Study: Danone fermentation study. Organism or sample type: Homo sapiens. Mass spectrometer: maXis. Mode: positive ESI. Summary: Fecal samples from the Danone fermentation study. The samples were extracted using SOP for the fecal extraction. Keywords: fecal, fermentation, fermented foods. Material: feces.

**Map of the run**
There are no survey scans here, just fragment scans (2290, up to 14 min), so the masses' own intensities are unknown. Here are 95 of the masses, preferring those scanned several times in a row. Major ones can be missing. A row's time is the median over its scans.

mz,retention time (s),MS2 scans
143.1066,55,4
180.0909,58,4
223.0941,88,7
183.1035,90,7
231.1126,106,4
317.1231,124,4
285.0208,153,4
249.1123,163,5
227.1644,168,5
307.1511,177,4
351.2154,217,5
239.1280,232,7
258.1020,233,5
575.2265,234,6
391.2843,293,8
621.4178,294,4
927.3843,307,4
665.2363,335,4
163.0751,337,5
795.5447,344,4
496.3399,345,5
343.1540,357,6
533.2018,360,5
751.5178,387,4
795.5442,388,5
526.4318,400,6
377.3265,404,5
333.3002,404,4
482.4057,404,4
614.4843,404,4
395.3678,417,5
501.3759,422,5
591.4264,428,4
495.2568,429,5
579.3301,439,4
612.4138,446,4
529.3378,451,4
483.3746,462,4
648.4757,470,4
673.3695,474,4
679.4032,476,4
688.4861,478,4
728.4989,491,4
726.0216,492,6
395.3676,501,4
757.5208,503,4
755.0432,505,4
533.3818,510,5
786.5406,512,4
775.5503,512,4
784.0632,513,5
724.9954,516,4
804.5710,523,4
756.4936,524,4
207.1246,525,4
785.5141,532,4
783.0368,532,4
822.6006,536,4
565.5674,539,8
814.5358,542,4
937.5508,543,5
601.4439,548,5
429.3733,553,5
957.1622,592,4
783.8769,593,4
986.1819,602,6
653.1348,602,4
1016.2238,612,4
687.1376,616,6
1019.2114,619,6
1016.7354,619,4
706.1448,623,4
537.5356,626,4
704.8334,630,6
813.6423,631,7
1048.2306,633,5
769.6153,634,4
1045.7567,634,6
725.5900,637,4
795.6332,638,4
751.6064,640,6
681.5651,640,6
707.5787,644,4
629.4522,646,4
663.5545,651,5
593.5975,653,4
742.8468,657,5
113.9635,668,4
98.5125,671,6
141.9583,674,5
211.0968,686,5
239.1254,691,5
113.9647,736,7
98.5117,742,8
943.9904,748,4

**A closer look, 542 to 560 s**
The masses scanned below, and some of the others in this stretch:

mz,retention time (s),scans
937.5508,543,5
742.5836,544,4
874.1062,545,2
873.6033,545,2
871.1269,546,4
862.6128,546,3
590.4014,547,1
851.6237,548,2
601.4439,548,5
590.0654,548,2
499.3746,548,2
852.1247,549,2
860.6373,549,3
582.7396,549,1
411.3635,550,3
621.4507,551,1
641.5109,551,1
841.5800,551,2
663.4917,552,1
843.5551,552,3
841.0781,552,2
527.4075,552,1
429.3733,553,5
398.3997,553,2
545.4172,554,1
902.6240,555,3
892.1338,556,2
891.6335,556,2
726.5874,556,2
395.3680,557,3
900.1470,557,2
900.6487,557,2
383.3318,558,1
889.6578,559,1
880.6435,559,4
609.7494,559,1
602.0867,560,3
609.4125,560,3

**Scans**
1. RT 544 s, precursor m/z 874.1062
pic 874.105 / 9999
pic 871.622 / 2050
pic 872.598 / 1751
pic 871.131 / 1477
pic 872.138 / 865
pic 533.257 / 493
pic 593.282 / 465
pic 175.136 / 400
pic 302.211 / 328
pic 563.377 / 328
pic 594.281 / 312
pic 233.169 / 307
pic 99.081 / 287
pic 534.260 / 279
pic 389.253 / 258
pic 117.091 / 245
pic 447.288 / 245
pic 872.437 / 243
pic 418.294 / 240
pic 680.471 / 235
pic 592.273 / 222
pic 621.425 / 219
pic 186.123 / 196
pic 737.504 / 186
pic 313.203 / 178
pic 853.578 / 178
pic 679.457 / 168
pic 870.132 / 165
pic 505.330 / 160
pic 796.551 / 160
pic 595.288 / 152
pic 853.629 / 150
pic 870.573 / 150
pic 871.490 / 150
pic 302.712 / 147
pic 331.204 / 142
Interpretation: Low-mass fragments fit 117.091 C6H13O2+, 99.081 C6H11O+.

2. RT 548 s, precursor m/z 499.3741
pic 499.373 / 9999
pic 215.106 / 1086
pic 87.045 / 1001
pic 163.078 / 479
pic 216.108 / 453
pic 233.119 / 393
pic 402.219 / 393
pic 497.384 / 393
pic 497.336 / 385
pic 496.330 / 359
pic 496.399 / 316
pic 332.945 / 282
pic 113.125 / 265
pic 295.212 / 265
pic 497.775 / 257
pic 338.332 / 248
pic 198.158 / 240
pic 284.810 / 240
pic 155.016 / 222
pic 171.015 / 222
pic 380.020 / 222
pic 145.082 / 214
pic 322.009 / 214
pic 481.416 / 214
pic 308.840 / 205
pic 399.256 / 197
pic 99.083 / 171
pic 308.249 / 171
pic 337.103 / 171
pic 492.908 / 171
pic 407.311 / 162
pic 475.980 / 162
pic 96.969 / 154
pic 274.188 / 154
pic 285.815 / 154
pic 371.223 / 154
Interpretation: Tentative composition C30H52NaO4+. A better scan would help confirm this.

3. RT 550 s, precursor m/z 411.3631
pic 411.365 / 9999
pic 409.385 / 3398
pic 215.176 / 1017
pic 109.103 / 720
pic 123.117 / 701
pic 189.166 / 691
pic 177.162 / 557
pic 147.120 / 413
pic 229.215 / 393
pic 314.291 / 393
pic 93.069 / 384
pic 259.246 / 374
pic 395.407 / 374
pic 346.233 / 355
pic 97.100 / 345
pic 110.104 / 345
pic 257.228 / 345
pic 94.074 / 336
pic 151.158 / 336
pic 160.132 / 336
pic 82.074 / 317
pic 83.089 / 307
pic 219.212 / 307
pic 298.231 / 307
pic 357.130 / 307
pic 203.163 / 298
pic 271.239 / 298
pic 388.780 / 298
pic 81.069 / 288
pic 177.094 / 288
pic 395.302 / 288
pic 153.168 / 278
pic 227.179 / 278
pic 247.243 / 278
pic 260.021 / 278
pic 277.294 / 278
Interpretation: Low-mass fragments fit 123.117 C9H15+, 93.069 C7H9+, 81.069 C6H9+.

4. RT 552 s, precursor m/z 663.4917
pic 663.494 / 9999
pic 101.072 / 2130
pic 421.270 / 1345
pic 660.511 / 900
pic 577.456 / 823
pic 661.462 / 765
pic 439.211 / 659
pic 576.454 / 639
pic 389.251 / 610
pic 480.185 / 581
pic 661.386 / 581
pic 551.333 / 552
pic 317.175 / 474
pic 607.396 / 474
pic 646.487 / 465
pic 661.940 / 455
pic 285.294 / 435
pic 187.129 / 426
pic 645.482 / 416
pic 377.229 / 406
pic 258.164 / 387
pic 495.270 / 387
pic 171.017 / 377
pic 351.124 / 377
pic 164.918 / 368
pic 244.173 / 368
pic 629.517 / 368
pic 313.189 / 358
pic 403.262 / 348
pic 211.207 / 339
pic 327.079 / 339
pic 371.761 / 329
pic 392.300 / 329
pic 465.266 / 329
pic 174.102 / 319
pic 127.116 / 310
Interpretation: Tentative composition C36H68N2NaO7+. A better scan would help confirm this.

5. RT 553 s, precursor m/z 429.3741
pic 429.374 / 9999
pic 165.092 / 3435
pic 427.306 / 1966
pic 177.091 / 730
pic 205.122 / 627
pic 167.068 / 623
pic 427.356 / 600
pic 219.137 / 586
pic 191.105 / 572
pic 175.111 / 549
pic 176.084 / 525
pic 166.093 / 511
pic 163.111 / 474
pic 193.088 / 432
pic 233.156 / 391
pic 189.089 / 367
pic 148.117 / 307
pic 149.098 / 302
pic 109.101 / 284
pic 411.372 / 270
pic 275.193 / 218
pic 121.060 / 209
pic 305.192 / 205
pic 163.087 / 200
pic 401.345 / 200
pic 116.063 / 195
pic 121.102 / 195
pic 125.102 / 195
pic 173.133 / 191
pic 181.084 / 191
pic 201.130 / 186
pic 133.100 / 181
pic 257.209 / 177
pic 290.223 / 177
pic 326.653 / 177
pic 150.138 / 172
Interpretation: Tentative composition C29H49O2+.
Fragment ions: 109.101 C8H13+; 133.100 C10H13+; 163.111 C11H15O+; 165.092 C10H13O2+; 173.133 C13H17+; 175.111 C12H15O+; 177.091 C11H13O2+; 191.105 C12H15O2+; 205.122 C13H17O2+; 219.137 C14H19O2+; 429.374 precursor

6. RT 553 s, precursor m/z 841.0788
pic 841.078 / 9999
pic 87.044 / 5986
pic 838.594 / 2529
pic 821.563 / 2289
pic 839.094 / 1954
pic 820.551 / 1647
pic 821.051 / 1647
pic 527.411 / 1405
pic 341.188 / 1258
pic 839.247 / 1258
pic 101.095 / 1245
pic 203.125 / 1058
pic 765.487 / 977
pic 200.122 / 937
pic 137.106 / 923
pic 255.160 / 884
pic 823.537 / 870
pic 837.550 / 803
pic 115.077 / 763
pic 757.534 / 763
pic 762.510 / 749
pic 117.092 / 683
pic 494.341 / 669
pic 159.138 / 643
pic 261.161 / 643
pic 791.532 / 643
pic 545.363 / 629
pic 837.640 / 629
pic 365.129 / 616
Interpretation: Low-mass fragments fit 159.138 C9H19O2+, 87.044 C4H7O2+.

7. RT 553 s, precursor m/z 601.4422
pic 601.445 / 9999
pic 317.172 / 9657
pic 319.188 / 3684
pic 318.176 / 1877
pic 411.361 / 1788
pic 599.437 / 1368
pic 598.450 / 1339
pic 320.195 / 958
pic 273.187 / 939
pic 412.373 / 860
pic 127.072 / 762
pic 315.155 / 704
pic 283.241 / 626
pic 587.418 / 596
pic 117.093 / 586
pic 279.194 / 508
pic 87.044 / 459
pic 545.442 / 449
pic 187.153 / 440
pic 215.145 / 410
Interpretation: Tentative composition C37H61O6+. A better scan would help confirm this.

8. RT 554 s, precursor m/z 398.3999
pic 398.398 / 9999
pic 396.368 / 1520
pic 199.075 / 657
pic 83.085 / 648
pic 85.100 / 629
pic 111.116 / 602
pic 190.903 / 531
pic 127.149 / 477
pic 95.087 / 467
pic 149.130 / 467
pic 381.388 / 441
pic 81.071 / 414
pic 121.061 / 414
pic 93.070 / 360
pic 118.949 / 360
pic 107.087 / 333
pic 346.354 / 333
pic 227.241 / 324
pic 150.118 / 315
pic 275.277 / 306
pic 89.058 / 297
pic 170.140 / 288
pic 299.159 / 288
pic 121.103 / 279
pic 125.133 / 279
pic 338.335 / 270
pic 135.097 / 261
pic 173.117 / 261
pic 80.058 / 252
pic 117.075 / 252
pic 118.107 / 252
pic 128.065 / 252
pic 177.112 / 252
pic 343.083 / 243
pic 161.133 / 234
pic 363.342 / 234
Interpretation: Tentative composition C25H52NO2+. A better scan would help confirm this.

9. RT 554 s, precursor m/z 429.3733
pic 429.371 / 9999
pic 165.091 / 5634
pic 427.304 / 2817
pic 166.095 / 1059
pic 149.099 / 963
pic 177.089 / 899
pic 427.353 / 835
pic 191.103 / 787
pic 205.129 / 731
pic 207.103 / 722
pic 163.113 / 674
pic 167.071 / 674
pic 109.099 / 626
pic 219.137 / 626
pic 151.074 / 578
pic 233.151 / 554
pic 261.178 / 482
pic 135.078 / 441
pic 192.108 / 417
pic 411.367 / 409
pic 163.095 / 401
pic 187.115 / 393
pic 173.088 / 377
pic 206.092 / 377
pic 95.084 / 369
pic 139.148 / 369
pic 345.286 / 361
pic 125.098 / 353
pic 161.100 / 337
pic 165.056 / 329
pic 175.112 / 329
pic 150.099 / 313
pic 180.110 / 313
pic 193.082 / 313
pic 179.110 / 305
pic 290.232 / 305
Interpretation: Composition C29H49O2+; not identified further.

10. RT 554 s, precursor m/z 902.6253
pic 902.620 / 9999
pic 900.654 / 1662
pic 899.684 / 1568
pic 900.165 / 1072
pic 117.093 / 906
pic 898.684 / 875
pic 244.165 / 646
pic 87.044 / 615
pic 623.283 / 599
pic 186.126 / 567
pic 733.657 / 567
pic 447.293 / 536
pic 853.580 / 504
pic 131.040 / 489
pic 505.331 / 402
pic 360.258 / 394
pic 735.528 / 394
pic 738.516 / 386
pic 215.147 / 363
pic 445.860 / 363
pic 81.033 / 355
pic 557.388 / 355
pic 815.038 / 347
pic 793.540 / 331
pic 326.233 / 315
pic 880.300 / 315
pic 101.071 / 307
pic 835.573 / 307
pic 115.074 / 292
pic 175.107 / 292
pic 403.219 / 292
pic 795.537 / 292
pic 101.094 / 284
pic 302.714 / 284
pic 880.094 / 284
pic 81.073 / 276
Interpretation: Low-mass fragments fit 101.071 C4H9N2O+, 87.044 C4H7O2+.

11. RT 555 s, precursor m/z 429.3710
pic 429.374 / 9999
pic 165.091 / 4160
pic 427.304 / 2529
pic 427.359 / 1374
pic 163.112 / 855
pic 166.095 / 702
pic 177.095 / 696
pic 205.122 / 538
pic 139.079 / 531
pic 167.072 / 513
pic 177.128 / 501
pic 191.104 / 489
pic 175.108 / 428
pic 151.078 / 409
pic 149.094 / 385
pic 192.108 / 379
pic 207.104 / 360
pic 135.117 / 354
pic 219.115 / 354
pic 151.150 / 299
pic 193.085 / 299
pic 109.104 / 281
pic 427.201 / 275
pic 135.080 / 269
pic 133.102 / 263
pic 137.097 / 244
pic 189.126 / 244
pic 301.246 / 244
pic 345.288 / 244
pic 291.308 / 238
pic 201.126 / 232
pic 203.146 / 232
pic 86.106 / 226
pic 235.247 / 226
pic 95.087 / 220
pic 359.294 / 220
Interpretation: Composition C29H49O2+; not identified further. A better scan would help confirm this.

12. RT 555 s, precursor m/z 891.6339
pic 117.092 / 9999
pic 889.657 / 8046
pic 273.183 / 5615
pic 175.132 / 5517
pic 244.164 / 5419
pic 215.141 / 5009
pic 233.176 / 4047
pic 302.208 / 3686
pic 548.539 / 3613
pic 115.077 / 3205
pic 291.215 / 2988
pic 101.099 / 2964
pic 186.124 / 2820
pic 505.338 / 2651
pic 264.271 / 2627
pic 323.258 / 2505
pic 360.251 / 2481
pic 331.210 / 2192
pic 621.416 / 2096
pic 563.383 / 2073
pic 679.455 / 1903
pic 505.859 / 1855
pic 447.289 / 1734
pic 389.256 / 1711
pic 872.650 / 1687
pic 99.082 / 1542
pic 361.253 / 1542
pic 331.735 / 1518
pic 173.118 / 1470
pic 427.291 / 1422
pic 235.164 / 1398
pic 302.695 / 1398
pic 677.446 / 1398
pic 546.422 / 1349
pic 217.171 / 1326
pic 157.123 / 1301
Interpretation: Low-mass fragments fit 173.118 C9H17O3+, 117.092 C6H13O2+.

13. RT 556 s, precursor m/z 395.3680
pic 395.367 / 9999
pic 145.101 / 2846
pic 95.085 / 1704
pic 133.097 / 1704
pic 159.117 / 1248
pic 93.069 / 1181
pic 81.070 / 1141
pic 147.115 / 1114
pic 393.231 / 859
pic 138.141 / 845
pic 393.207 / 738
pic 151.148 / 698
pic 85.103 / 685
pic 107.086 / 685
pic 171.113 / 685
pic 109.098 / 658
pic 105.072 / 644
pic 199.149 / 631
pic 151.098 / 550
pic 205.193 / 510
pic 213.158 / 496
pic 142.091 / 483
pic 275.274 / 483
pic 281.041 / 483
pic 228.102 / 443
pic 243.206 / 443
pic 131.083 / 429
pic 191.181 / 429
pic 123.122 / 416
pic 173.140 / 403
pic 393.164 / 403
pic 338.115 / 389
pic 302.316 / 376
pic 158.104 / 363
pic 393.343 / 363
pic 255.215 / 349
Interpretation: Tentative composition C29H47+. A better scan would help confirm this.

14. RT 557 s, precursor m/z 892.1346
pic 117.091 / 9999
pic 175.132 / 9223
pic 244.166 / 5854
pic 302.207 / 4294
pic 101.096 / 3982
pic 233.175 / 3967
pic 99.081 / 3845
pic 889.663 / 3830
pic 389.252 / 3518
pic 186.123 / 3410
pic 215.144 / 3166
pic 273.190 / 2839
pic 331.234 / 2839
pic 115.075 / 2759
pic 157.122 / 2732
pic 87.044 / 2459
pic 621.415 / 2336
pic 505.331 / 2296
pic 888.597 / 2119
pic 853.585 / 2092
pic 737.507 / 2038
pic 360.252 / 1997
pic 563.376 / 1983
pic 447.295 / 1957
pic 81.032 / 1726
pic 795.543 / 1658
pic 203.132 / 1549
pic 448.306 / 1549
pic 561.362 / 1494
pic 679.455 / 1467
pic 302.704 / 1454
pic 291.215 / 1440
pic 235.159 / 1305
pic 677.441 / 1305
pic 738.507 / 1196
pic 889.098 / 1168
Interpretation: Low-mass fragments fit 101.096 C6H13O+, 99.081 C6H11O+, 87.044 C4H7O2+.

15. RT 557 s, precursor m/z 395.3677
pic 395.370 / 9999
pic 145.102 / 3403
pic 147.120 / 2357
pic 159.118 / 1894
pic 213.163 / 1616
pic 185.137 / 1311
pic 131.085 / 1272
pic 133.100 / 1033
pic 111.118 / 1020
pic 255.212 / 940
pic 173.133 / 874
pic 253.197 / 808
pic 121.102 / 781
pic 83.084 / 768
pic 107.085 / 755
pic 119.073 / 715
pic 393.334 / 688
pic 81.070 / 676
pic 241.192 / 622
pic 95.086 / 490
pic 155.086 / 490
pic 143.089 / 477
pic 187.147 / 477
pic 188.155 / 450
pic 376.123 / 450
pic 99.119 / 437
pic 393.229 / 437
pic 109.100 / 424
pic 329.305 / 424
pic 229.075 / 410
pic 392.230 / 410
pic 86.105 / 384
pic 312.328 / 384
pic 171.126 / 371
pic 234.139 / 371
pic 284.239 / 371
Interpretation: Low-mass fragments fit 173.133 C13H17+, 155.086 C12H11+, 145.102 C11H13+, 131.085 C10H11+, 121.102 C9H13+, 107.085 C8H11+, 95.086 C7H11+, 81.070 C6H9+.

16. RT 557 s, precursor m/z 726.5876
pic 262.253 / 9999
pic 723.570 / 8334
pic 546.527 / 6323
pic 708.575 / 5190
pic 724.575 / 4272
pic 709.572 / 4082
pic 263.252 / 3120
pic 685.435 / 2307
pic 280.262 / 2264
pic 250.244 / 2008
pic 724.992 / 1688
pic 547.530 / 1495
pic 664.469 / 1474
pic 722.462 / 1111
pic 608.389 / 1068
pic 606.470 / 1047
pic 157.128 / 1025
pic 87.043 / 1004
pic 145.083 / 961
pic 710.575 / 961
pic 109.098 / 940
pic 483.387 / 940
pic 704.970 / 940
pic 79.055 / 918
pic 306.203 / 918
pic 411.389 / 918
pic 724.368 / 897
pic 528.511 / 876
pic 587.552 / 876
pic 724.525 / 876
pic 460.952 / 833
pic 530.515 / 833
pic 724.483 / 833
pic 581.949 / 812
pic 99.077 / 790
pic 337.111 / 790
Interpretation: Composition C42H80NO8+; not identified further. A better scan would help confirm this.

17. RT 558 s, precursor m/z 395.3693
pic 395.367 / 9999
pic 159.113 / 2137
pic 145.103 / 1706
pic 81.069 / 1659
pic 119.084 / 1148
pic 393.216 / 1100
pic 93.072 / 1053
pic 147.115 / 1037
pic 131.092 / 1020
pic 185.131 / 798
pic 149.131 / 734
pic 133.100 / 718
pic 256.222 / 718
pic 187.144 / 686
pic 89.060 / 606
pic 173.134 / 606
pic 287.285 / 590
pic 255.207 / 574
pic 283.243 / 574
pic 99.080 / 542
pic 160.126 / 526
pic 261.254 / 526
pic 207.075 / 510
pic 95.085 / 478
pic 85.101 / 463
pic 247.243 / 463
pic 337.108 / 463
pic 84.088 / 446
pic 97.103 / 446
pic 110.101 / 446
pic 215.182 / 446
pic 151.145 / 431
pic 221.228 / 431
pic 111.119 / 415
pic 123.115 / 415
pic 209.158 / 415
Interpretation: Tentative composition C29H47+. A better scan would help confirm this.

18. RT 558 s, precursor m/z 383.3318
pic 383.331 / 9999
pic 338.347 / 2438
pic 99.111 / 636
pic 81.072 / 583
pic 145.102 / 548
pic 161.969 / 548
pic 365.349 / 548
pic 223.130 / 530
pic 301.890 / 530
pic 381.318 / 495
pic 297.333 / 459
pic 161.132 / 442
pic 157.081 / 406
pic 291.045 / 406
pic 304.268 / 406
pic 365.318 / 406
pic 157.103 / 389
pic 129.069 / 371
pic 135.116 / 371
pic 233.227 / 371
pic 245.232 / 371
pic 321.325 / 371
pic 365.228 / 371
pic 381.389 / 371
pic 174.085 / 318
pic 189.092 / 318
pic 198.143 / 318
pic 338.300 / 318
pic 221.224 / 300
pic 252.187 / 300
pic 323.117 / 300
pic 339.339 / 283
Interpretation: Tentative composition C27H43O+. A better scan would help confirm this.

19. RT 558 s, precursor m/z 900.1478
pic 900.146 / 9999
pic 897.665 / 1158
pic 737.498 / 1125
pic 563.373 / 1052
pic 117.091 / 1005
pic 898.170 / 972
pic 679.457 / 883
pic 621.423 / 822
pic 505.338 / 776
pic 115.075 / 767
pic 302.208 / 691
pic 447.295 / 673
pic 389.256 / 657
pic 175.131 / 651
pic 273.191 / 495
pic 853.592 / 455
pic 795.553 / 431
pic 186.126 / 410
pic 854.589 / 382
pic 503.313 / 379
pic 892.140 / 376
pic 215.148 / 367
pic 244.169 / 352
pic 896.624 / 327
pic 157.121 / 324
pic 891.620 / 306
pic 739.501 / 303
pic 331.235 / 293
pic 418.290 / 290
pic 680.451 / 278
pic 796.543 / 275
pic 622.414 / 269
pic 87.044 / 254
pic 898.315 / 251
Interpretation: Low-mass fragments fit 117.091 C6H13O2+, 87.044 C4H7O2+.

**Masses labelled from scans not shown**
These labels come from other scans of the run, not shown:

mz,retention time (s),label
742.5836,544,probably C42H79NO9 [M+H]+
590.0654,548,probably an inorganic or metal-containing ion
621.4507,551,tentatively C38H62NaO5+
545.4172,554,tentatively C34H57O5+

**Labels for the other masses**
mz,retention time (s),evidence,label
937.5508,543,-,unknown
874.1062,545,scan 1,unknown
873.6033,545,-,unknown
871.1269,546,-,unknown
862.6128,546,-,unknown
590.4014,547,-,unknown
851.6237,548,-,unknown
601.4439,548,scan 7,tentatively C37H61O6+
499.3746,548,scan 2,tentatively C30H52NaO4+
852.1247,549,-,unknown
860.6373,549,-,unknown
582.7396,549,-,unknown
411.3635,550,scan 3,unknown
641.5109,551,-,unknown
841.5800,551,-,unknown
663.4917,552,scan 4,tentatively C36H68N2NaO7+
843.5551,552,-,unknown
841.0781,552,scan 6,unknown
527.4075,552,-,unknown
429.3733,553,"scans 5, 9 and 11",tentatively C29H49O2+
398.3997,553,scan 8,tentatively C25H52NO2+
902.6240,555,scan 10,unknown
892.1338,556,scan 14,unknown
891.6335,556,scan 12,unknown
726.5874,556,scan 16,probably C42H80NO8+
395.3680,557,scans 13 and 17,tentatively C29H47+
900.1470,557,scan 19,unknown
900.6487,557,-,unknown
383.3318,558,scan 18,tentatively C27H43O+
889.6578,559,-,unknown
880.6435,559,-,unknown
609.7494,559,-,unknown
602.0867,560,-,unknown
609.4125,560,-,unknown